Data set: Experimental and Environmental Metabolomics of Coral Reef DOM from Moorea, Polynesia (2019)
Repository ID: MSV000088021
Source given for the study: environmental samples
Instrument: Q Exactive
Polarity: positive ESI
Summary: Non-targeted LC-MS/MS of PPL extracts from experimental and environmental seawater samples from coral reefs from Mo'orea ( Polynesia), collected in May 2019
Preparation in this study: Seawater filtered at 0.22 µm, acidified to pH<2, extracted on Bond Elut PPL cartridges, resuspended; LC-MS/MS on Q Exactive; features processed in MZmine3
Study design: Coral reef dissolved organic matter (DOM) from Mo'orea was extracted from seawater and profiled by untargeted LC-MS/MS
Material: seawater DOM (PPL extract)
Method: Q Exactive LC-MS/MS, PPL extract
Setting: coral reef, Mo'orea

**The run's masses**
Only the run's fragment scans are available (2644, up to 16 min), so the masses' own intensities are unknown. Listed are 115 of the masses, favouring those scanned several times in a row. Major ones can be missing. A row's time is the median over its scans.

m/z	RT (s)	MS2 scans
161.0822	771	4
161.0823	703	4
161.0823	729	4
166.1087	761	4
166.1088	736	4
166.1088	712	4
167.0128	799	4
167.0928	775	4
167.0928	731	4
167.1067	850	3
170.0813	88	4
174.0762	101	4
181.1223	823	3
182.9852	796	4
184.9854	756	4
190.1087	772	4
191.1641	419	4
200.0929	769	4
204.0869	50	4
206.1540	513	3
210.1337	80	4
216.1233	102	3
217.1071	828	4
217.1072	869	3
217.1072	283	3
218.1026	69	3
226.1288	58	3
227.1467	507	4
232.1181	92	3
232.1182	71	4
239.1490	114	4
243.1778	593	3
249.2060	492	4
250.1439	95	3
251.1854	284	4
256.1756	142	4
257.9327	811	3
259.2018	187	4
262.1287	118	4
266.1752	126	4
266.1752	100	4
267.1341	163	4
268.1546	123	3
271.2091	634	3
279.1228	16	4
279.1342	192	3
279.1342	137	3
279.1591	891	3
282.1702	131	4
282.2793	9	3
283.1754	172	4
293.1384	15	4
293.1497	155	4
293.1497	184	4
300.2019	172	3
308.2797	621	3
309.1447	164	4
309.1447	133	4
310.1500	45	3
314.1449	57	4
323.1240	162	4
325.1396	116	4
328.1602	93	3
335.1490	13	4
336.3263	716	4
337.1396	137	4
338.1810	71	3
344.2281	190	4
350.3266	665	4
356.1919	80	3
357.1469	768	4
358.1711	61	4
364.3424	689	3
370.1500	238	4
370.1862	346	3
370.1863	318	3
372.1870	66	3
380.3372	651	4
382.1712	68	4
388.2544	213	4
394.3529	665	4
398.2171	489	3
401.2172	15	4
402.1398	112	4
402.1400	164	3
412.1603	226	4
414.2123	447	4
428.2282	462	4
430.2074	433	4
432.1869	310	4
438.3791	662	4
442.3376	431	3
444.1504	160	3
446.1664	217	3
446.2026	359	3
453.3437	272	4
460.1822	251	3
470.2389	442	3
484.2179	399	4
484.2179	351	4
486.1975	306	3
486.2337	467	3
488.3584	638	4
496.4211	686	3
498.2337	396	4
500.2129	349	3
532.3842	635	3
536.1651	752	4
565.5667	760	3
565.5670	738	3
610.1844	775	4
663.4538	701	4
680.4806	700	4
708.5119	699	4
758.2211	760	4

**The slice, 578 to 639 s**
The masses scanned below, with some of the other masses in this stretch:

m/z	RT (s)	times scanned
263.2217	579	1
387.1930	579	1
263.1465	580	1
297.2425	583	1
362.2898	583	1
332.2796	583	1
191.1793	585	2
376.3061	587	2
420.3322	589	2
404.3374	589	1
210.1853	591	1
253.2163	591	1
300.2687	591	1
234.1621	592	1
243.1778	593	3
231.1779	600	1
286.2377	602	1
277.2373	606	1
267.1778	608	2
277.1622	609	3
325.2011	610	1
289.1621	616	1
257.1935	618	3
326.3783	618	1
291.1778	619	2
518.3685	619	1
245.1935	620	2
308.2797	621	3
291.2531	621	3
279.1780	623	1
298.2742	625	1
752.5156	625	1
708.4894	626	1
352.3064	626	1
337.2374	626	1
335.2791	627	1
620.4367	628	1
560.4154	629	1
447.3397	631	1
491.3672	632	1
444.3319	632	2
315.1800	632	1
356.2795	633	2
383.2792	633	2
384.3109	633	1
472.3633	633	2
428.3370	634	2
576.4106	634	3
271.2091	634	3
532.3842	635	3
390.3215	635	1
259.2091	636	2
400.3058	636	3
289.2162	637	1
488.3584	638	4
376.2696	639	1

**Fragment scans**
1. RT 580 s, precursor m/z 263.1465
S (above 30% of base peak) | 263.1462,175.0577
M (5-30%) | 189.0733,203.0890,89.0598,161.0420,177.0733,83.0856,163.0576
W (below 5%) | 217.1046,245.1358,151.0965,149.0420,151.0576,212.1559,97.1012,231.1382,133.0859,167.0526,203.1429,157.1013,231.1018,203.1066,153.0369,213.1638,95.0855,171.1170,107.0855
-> Likely formula C16H22OS ([M+H]+, ion C16H23OS+).
Peaks:
  263.1462 = C16H23OS+ (precursor)
  245.1358 = C16H21S+
  217.1046 = C14H17S+
  213.1638 = C16H21+
  212.1559 = C16H20+•
  203.1429 = C14H19O+
  203.0890 = C13H15S+
  189.0733 = C12H13S+
  177.0733 = C11H13S+
  175.0577 = C11H11S+
  171.1170 = C13H15+
  167.0526 = C9H11OS+
  163.0576 = C10H11S+
  161.0420 = C10H9S+
  157.1013 = C12H13+
  153.0369 = C8H9OS+
  151.0576 = C9H11S+
  149.0420 = C9H9S+
  107.0855 = C8H11+
  97.1012 = C7H13+
  95.0855 = C7H11+
  83.0856 = C6H11+
Candidates for C16H22OS [M+H]+, with the chance of each:
  CC1(C)CCCC2(C)c3ccccc3S(=O)CC12 (in silico) (0.11)
  other (0.89)

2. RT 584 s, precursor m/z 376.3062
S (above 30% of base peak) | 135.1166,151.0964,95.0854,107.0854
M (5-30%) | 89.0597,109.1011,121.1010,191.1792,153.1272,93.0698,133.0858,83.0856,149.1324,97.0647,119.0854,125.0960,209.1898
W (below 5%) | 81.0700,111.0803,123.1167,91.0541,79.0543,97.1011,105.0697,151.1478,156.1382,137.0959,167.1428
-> Likely formula C20H38O5 ([M+NH4]+, ion C20H42NO5+).
Peaks:
  191.1792 = C14H23+
  153.1272 = C10H17O+
  151.0964 = C6H15O4+
  149.1324 = C11H17+
  135.1166 = C10H15+
  125.0960 = C8H13O+
  121.1010 = C9H13+
  119.0854 = C9H11+
  109.1011 = C8H13+
  107.0854 = C8H11+
  97.0647 = C6H9O+
  95.0854 = C7H11+
  93.0698 = C7H9+
  83.0856 = C6H11+

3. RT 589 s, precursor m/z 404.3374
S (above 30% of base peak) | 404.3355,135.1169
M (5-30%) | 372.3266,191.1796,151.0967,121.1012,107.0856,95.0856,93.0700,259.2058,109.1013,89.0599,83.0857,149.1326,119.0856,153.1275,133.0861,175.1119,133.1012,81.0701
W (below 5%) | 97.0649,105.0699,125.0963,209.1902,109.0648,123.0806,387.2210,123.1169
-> Low-mass fragments fit 153.1275 C10H17O+, 151.0967 C6H15O4+, 149.1326 C11H17+, 135.1169 C10H15+, 133.1012 C10H13+, 133.0861 C6H13O3+, 125.0963 C8H13O+, 123.1169 C9H15+, 123.0806 C8H11O+, 121.1012 C9H13+, 119.0856 C9H11+, 109.1013 C8H13+, 109.0648 C7H9O+, 107.0856 C8H11+, 105.0699 C8H9+, 97.0649 C6H9O+, 95.0856 C7H11+, 93.0700 C7H9+, 89.0599 C4H9O2+, 83.0857 C6H11+, 81.0701 C6H9+. Often a marker: 89.0599 (polyethylene glycol unit); isomers are possible.

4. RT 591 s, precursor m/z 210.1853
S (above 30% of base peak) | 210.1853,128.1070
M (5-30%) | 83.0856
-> Likely formula C13H23NO ([M+H]+, ion C13H24NO+).
Peaks:
  210.1853 = C13H24NO+ (precursor)
  128.1070 = C7H14NO+
  83.0856 = C6H11+
Candidates for C13H23NO [M+H]+, with the chance of each:
  N,N-dicyclohexylformamide, O=CN(C1CCCCC1)C1CCCCC1 (0.40)
  N-cyclohexylcyclohexanecarboxamide, O=C(NC1CCCCC1)C1CCCCC1 (0.07)
  other (0.53)

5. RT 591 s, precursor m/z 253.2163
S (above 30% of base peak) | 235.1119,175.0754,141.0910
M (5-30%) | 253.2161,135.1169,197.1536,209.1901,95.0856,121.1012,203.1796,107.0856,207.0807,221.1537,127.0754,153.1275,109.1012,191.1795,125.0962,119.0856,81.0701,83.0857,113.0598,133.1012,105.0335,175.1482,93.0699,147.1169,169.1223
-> Best ion formula, uncertain: C16H29O2+.

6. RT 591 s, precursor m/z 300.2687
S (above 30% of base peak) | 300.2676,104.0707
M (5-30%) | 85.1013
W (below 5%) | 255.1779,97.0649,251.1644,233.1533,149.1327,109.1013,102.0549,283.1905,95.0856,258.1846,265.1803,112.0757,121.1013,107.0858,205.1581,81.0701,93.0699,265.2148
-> Low-mass fragments fit 85.1013 C6H13+.

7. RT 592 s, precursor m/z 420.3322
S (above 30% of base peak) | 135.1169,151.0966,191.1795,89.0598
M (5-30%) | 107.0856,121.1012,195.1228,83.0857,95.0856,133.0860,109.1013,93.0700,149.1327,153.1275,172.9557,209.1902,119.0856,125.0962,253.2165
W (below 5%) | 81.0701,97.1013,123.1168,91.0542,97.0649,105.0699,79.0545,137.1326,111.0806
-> Likely formula C22H42O6 ([M+NH4]+, ion C22H46NO6+).
Peaks:
  209.1902 = C14H25O+
  195.1228 = C8H19O5+
  191.1795 = C14H23+
  153.1275 = C10H17O+
  151.0966 = C6H15O4+
  149.1327 = C11H17+
  135.1169 = C10H15+
  125.0962 = C8H13O+
  121.1012 = C9H13+
  119.0856 = C9H11+
  109.1013 = C8H13+
  107.0856 = C8H11+
  95.0856 = C7H11+
  93.0700 = C7H9+
  83.0857 = C6H11+
  81.0701 = C6H9+

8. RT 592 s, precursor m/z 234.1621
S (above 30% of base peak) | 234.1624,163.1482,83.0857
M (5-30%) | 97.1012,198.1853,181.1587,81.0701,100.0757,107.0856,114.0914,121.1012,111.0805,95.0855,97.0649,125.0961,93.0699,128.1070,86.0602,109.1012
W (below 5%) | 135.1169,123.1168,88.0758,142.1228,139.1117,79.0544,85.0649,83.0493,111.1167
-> Best ion formula, uncertain: C12H25ClNO+.
Peaks:
  234.1624 = C12H25ClNO+ (precursor)
  198.1853 = C12H24NO+
  142.1228 = C8H16NO+
  128.1070 = C7H14NO+
  125.0961 = C8H13O+
  123.1168 = C9H15+
  121.1012 = C9H13+
  114.0914 = C6H12NO+
  111.1167 = C8H15+
  111.0805 = C7H11O+
  109.1012 = C8H13+
  107.0856 = C8H11+
  100.0757 = C5H10NO+
  97.1012 = C7H13+
  97.0649 = C6H9O+
  95.0855 = C7H11+
  93.0699 = C7H9+
  88.0758 = C4H10NO+
  86.0602 = C4H8NO+
  85.0649 = C5H9O+
  83.0857 = C6H11+
  83.0493 = C5H7O+
  81.0701 = C6H9+
  79.0544 = C6H7+

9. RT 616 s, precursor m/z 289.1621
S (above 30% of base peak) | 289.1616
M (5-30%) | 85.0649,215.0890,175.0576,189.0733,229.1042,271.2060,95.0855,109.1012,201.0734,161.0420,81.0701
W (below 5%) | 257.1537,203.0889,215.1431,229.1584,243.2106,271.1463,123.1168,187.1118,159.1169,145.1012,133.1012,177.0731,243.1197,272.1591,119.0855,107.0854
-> Tentative formulas, best first: C18H25OS+ 0.27; C12H26NaO6+ 0.13. Precursor loses C2H6O to 243.1197. Low-mass fragments fit 159.1169 C12H15+, 145.1012 C11H13+, 133.1012 C10H13+, 123.1168 C9H15+, 119.0855 C9H11+, 109.1012 C8H13+, 107.0854 C8H11+, 95.0855 C7H11+, 85.0649 C5H9O+, 81.0701 C6H9+.

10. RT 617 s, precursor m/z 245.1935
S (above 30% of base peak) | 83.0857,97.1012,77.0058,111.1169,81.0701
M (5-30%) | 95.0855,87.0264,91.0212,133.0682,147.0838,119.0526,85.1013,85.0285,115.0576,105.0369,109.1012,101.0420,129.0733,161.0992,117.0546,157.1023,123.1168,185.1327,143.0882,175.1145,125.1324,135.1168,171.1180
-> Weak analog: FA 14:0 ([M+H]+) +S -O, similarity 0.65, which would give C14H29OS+. Tentative formulas, best first: C14H29OS+ 0.70. The first would be C14H28OS as [M+H]+. Assuming C14H29OS+: fragment formulas: 175.1145 C9H19OS+, 161.0992 C8H17OS+, 147.0838 C7H15OS+, 143.0882 C8H15S+, 133.0682 C6H13OS+, 129.0733 C7H13S+, 125.1324 C9H17+, 123.1168 C9H15+, 119.0526 C5H11OS+, 115.0576 C6H11S+, 111.1169 C8H15+, 109.1012 C8H13+, 105.0369 C4H9OS+, 101.0420 C5H9S+, 97.1012 C7H13+, 95.0855 C7H11+, 91.0212 C3H7OS+, 87.0264 C4H7S+, 85.1013 C6H13+, 83.0857 C6H11+, 81.0701 C6H9+, 77.0058 C2H5OS+.

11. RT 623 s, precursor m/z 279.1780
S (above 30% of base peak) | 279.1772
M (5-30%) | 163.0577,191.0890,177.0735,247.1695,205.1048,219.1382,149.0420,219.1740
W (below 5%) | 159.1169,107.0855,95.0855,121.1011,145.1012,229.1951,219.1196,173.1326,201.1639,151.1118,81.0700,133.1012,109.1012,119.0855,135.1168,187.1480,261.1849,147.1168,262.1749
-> Best ion formula, uncertain: C17H27OS+.
Peaks:
  279.1772 = C17H27OS+ (precursor)
  262.1749 = C17H26S+•
  229.1951 = C17H25+
  219.1740 = C15H23O+
  219.1196 = C14H19S+
  205.1048 = C13H17S+
  201.1639 = C15H21+
  191.0890 = C12H15S+
  187.1480 = C14H19+
  177.0735 = C11H13S+
  173.1326 = C13H17+
  163.0577 = C10H11S+
  159.1169 = C12H15+
  151.1118 = C10H15O+
  149.0420 = C9H9S+
  147.1168 = C11H15+
  145.1012 = C11H13+
  135.1168 = C10H15+
  133.1012 = C10H13+
  121.1011 = C9H13+
  119.0855 = C9H11+
  109.1012 = C8H13+
  107.0855 = C8H11+
  95.0855 = C7H11+
  81.0700 = C6H9+

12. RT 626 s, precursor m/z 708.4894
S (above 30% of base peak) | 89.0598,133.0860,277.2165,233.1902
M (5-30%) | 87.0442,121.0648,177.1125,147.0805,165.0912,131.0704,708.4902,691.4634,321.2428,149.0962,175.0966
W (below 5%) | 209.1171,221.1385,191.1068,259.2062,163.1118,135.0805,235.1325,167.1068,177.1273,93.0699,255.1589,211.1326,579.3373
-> Tentatively Octoxynol-11, CC(C)(C)CC(C)(C)c1ccc(OCCOCCOCCOCCOCCOCCOCCOCCOCCOCCOCCO)cc1 (C36H66O12, [M+NH4]+).
Peaks:
  708.4902 = C36H70NO12+ (precursor)
  691.4634 = C36H67O12+
  321.2428 = C20H33O3+
  277.2165 = C18H29O2+
  233.1902 = C16H25O+
  221.1385 = C10H21O5+
  209.1171 = C12H17O3+
  177.1125 = C8H17O4+
  175.0966 = C8H15O4+
  165.0912 = C10H13O2+
  149.0962 = C10H13O+
  147.0805 = C10H11O+
  133.0860 = C6H13O3+
  131.0704 = C6H11O3+
  121.0648 = C8H9O+
  89.0598 = C4H9O2+
  87.0442 = C4H7O2+
Candidates for C36H66O12 [M+NH4]+, with the chance of each:
  Octoxynol-11, CC(C)(C)CC(C)(C)c1ccc(OCCOCCOCCOCCOCCOCCOCCOCCOCCOCCOCCO)cc1 (0.58)
  CCCCCCCCc1ccc(OCCOCCOCCOCCOCCOCCOCCOCCOCCOCCOCCO)cc1 (0.08)
  other (0.34)

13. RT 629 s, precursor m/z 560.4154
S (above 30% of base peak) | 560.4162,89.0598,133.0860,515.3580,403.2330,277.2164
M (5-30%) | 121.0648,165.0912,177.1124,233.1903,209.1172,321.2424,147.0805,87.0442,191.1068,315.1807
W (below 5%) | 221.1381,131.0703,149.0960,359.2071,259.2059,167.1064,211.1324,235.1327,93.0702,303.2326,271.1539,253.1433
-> Tentatively CCOCCOCCOCCOCCOCCOCCOCCOc1ccc(C(C)(C)CC(C)(C)C)cc1 (C30H54O8, [M+NH4]+). Class: Benzene and substituted derivatives.
Peaks:
  560.4162 = C30H58NO8+ (precursor)
  515.3580 = C28H51O8+
  403.2330 = C20H35O8+
  359.2071 = C18H31O7+
  315.1807 = C16H27O6+
  277.2164 = C18H29O2+
  259.2059 = C18H27O+
  233.1903 = C16H25O+
  209.1172 = C12H17O3+
  191.1068 = C12H15O2+
  165.0912 = C10H13O2+
  149.0960 = C10H13O+
  147.0805 = C10H11O+
  131.0703 = C6H11O3+
  121.0648 = C8H9O+
  87.0442 = C4H7O2+
Candidates for C30H54O8 [M+NH4]+, with the chance of each:
  CCOCCOCCOCCOCCOCCOCCOCCOc1ccc(C(C)(C)CC(C)(C)C)cc1 (0.54)
  other (0.46)

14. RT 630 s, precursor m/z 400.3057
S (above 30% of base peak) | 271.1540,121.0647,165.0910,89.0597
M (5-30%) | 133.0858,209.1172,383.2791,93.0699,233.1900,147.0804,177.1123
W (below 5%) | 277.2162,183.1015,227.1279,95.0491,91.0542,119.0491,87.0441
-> Likely Triton X-45(n=4), CC(C)(C)CC(C)(C)c1ccc(OCCOCCOCCOCCO)cc1 (C22H38O5, [M+NH4]+). Class: Benzene and substituted derivatives.
Peaks:
  383.2791 = C22H39O5+
  271.1540 = C14H23O5+ from *c1ccc(OCCOCCOCCOCCO)cc1
  209.1172 = C12H17O3+
  183.1015 = C10H15O3+
  165.0910 = C10H13O2+
  147.0804 = C10H11O+
  121.0647 = C8H9O+
  93.0699 = C7H9+
Candidates for C22H38O5 [M+NH4]+, with the chance of each:
  Triton X-45(n=4), CC(C)(C)CC(C)(C)c1ccc(OCCOCCOCCOCCO)cc1 (0.79)
  other (0.21)

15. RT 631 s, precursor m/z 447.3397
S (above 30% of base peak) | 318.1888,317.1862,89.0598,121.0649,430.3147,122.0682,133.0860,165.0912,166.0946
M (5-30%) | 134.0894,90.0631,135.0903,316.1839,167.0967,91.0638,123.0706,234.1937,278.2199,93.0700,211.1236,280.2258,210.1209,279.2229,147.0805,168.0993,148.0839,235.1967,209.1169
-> Low-mass fragments fit 165.0912 C10H13O2+, 133.0860 C6H13O3+, 121.0649 C8H9O+, 93.0700 C7H9+, 89.0598 C4H9O2+. Often a marker: 133.0860 (polyethylene glycol unit), 89.0598 (polyethylene glycol unit); isomers are possible.

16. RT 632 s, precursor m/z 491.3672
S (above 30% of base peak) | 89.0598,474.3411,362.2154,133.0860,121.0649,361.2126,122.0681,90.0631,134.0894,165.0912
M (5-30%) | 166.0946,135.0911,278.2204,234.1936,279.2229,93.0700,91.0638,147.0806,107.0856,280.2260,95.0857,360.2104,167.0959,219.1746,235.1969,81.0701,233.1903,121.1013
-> Precursor loses NH3 to 474.3411. Low-mass fragments fit 165.0912 C10H13O2+, 133.0860 C6H13O3+, 121.1013 C9H13+, 121.0649 C8H9O+, 107.0856 C8H11+, 95.0857 C7H11+, 93.0700 C7H9+, 89.0598 C4H9O2+, 81.0701 C6H9+. Often a marker: 133.0860 (polyethylene glycol unit), 89.0598 (polyethylene glycol unit); isomers are possible.

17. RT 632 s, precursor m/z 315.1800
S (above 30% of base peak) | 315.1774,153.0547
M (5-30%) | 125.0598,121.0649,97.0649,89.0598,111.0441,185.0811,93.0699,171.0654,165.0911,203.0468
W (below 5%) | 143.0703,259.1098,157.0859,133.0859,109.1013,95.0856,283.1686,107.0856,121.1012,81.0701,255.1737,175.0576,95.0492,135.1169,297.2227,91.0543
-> Tentative formulas, best first: C16H27O6+ 0.69. Assuming C16H27O6+: assigned ions: 185.0811 C9H13O4+, 171.0654 C8H11O4+, 165.0911 C10H13O2+, 157.0859 C8H13O3+, 153.0547 C8H9O3+, 143.0703 C7H11O3+, 135.1169 C10H15+, 133.0859 C6H13O3+, 125.0598 C7H9O2+, 121.1012 C9H13+, 121.0649 C8H9O+, 111.0441 C6H7O2+, 109.1013 C8H13+, 107.0856 C8H11+, 97.0649 C6H9O+, 95.0856 C7H11+, 95.0492 C6H7O+, 93.0699 C7H9+, 91.0543 C7H7+, 89.0598 C4H9O2+, 81.0701 C6H9+.

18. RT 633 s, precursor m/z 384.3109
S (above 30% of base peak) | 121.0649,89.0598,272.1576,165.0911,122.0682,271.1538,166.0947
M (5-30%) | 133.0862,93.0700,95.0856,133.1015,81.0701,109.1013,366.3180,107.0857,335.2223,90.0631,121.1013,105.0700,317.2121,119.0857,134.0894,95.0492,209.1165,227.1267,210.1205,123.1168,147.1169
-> Likely formula C22H38O4 ([M+NH4]+, ion C22H42NO4+).
Peaks:
  209.1165 = C12H17O3+
  165.0911 = C10H13O2+
  147.1169 = C11H15+
  133.1015 = C10H13+
  123.1168 = C9H15+
  121.1013 = C9H13+
  121.0649 = C8H9O+
  119.0857 = C9H11+
  109.1013 = C8H13+
  107.0857 = C8H11+
  105.0700 = C8H9+
  95.0856 = C7H11+
  95.0492 = C6H7O+
  93.0700 = C7H9+
  81.0701 = C6H9+

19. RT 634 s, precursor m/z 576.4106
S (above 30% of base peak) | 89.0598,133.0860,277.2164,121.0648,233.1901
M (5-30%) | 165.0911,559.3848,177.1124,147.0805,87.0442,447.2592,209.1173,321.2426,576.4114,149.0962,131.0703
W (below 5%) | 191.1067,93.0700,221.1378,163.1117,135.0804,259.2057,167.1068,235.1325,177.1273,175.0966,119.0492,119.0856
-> Tentatively Anapoe-X-114, CC(C)(C)CC(C)(C)c1ccc(OCCOCCOCCOCCOCCOCCOCCOCCO)cc1 (C30H54O9, [M+NH4]+).
Peaks:
  576.4114 = C30H58NO9+ (precursor)
  559.3848 = C30H55O9+
  447.2592 = C22H39O9+
  277.2164 = C18H29O2+
  233.1901 = C16H25O+
  221.1378 = C10H21O5+
  209.1173 = C12H17O3+
  191.1067 = C12H15O2+
  177.1124 = C8H17O4+
  165.0911 = C10H13O2+
  149.0962 = C10H13O+
  147.0805 = C10H11O+
  133.0860 = C6H13O3+
  131.0703 = C6H11O3+
  121.0648 = C8H9O+
  93.0700 = C7H9+
  89.0598 = C4H9O2+
  87.0442 = C4H7O2+
Candidates for C30H54O9 [M+NH4]+, with the chance of each:
  Anapoe-X-114, CC(C)(C)CC(C)(C)c1ccc(OCCOCCOCCOCCOCCOCCOCCOCCO)cc1 (0.53)
  CCCCCCCCc1ccc(OCCOCCOCCOCCOCCOCCOCCOCCO)cc1 (0.11)
  other (0.36)

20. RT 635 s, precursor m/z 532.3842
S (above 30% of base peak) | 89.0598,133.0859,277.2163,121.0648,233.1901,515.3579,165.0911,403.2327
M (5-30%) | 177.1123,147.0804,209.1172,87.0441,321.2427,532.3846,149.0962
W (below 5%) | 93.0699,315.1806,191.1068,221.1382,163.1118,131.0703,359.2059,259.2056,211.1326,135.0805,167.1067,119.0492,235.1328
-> Likely CC(C)(C)CC(C)(C)c1ccc(OCCOCCOCCOCCOCCOCCOCCO)cc1 (C28H50O8, [M+NH4]+). Class: Benzene and substituted derivatives.
Peaks:
  532.3846 = C28H54NO8+ (precursor)
  515.3579 = C28H51O8+
  403.2327 = C20H35O8+ from *c1ccc(OCCOCCOCCOCCOCCOCCOCCO)cc1
  315.1806 = C16H27O6+
  277.2163 = C18H29O2+ from *CCOCCOc1ccc(C(C)(C)CC(C)(C)C)cc1
  233.1901 = C16H25O+ from *CCOc1ccc(C(C)(C)CC(C)(C)C)cc1
  209.1172 = C12H17O3+
  191.1068 = C12H15O2+
  165.0911 = C10H13O2+
  149.0962 = C10H13O+
  147.0804 = C10H11O+
  121.0648 = C8H9O+
  93.0699 = C7H9+
  87.0441 = C4H7O2+
Candidates for C28H50O8 [M+NH4]+, with the chance of each:
  CC(C)(C)CC(C)(C)c1ccc(OCCOCCOCCOCCOCCOCCOCCO)cc1 (0.74)
  other (0.26)

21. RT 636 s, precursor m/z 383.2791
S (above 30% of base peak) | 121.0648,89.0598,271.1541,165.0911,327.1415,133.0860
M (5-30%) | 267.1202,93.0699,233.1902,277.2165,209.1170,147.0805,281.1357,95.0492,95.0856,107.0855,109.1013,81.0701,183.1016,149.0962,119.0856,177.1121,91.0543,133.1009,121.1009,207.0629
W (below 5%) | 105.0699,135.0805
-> Elutes with scan 14, and together they fit one molecule, C22H38O5, as [M+NH4]+ there and [M+H]+ here. Likely Triton X-45(n=4), CC(C)(C)CC(C)(C)c1ccc(OCCOCCOCCOCCO)cc1 (C22H38O5, [M+H]+). Class: Benzene and substituted derivatives.
Peaks:
  277.2165 = C18H29O2+ from *CCOCCOc1ccc(C(C)(C)CC(C)(C)C)cc1
  271.1541 = C14H23O5+ from *c1ccc(OCCOCCOCCOCCO)cc1
  233.1902 = C16H25O+ from *CCOc1ccc(C(C)(C)CC(C)(C)C)cc1
  209.1170 = C12H17O3+
  183.1016 = C10H15O3+
  165.0911 = C10H13O2+
  149.0962 = C10H13O+
  147.0805 = C10H11O+
  135.0805 = C9H11O+
  133.1009 = C10H13+
  121.1009 = C9H13+
  121.0648 = C8H9O+
  119.0856 = C9H11+
  109.1013 = C8H13+
  107.0855 = C8H11+
  105.0699 = C8H9+
  95.0856 = C7H11+
  95.0492 = C6H7O+
  93.0699 = C7H9+
  91.0543 = C7H7+
  81.0701 = C6H9+
Candidates for C22H38O5 [M+H]+, with the chance of each:
  Triton X-45(n=4), CC(C)(C)CC(C)(C)c1ccc(OCCOCCOCCOCCO)cc1 (0.73)
  other (0.27)

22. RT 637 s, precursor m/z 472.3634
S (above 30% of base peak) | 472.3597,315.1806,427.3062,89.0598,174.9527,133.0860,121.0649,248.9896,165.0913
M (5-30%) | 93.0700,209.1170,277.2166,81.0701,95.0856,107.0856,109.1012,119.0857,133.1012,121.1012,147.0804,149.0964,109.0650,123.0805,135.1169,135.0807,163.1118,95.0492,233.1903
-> Tentative formulas, best first: C26H50NO6+ 0.73. Assuming C26H50NO6+: assigned ions: 427.3062 C24H43O6+, 315.1806 C16H27O6+, 233.1903 C16H25O+, 209.1170 C12H17O3+, 165.0913 C10H13O2+, 163.1118 C11H15O+, 149.0964 C10H13O+, 147.0804 C10H11O+, 135.1169 C10H15+, 135.0807 C9H11O+, 133.1012 C10H13+, 123.0805 C8H11O+, 121.1012 C9H13+, 121.0649 C8H9O+, 119.0857 C9H11+, 109.1012 C8H13+, 109.0650 C7H9O+, 107.0856 C8H11+, 95.0856 C7H11+, 95.0492 C6H7O+, 93.0700 C7H9+, 81.0701 C6H9+. Precursor loses C2H7N to 427.3062.

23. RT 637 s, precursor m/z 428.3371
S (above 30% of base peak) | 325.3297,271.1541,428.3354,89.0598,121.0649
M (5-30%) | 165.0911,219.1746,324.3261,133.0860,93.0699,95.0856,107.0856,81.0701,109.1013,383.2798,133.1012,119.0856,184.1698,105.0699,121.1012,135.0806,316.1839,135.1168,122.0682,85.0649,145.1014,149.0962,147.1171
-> Composition C24H46NO5+; not identified further.
Peaks:
  428.3354 = C24H46NO5+ (precursor)
  383.2798 = C22H39O5+
  324.3261 = C21H42NO+
  271.1541 = C14H23O5+
  219.1746 = C15H23O+
  184.1698 = C11H22NO+
  165.0911 = C10H13O2+
  149.0962 = C10H13O+
  147.1171 = C11H15+
  145.1014 = C11H13+
  135.1168 = C10H15+
  135.0806 = C9H11O+
  133.1012 = C10H13+
  121.1012 = C9H13+
  121.0649 = C8H9O+
  119.0856 = C9H11+
  109.1013 = C8H13+
  107.0856 = C8H11+
  105.0699 = C8H9+
  95.0856 = C7H11+
  93.0699 = C7H9+
  85.0649 = C5H9O+
  81.0701 = C6H9+

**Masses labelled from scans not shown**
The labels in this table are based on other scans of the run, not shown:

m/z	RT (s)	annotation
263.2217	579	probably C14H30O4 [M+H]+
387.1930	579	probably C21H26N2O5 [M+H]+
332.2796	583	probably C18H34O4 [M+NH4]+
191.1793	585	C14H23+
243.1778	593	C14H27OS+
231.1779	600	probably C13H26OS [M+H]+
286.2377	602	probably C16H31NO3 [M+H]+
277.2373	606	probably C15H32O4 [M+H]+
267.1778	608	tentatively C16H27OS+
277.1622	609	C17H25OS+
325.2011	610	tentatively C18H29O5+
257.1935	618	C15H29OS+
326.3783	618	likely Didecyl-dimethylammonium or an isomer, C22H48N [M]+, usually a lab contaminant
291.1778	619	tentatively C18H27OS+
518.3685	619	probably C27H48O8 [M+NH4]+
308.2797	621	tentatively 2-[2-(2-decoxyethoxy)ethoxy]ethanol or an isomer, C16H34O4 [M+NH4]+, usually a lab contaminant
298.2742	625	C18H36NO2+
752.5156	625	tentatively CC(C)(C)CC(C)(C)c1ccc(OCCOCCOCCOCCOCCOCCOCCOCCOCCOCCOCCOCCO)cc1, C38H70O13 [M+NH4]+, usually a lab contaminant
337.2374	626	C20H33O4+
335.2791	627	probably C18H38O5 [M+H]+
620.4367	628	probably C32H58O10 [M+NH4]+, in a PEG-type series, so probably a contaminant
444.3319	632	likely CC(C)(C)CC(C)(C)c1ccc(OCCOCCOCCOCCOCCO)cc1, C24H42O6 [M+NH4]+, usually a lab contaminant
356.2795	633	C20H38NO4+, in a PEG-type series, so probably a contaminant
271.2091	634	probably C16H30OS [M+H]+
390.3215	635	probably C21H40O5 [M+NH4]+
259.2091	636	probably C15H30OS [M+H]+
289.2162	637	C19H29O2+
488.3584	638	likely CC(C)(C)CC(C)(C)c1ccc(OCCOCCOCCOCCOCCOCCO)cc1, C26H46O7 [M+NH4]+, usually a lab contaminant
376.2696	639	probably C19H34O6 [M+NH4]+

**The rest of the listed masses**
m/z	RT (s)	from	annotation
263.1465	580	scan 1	probably C16H22OS [M+H]+
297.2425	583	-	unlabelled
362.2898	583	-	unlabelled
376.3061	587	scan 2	probably C20H38O5 [M+NH4]+
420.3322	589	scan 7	probably C22H42O6 [M+NH4]+
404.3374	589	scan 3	unlabelled
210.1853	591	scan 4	probably C13H23NO [M+H]+
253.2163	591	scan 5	tentatively C16H29O2+
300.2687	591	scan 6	unlabelled
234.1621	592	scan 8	tentatively C12H25ClNO+
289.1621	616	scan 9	unlabelled
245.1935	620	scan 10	unlabelled
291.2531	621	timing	probably [M+H]+ of the molecule that gives 308.2797 (tentatively 2-[2-(2-decoxyethoxy)ethoxy]ethanol or an isomer), usually a lab contaminant
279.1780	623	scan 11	tentatively C17H27OS+
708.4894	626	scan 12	tentatively Octoxynol-11, C36H66O12 [M+NH4]+, usually a lab contaminant
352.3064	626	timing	probably [M+NH4]+ of the molecule that gives 335.2791 (C18H38O5)
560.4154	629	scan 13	tentatively CCOCCOCCOCCOCCOCCOCCOCCOc1ccc(C(C)(C)CC(C)(C)C)cc1, C30H54O8 [M+NH4]+, usually a lab contaminant
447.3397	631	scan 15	unlabelled
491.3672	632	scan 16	unlabelled
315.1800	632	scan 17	unlabelled
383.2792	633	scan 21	likely Triton X-45(n=4), C22H38O5 [M+H]+, usually a lab contaminant
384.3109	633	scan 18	probably C22H38O4 [M+NH4]+, in a PEG-type series, so probably a contaminant
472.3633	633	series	likely a PEG-type polymer or detergent, in a series with steps of C2H4O
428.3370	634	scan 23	C24H46NO5+, in a PEG-type series, so probably a contaminant
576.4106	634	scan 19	tentatively Anapoe-X-114, C30H54O9 [M+NH4]+, usually a lab contaminant
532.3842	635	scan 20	likely CC(C)(C)CC(C)(C)c1ccc(OCCOCCOCCOCCOCCOCCOCCO)cc1, C28H50O8 [M+NH4]+, usually a lab contaminant
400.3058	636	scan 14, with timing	probably [M+NH4]+ of the molecule that gives 383.2792 (likely Triton X-45(n=4)), usually a lab contaminant

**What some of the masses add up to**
- At 621 s, 2 masses probably come from one molecule, tentatively 2-[2-(2-decoxyethoxy)ethoxy]ethanol or an isomer (C16H34O4), usually a lab contaminant: 308.2797 [M+NH4]+ and 291.2531 [M+H]+.
- At 627 s, 2 masses probably come from one molecule, C18H38O5: 335.2791 [M+H]+ and 352.3064 [M+NH4]+.
- At 633 s, 2 masses probably come from one molecule, likely Triton X-45(n=4) (C22H38O5), usually a lab contaminant: 383.2792 [M+H]+ and 400.3058 [M+NH4]+.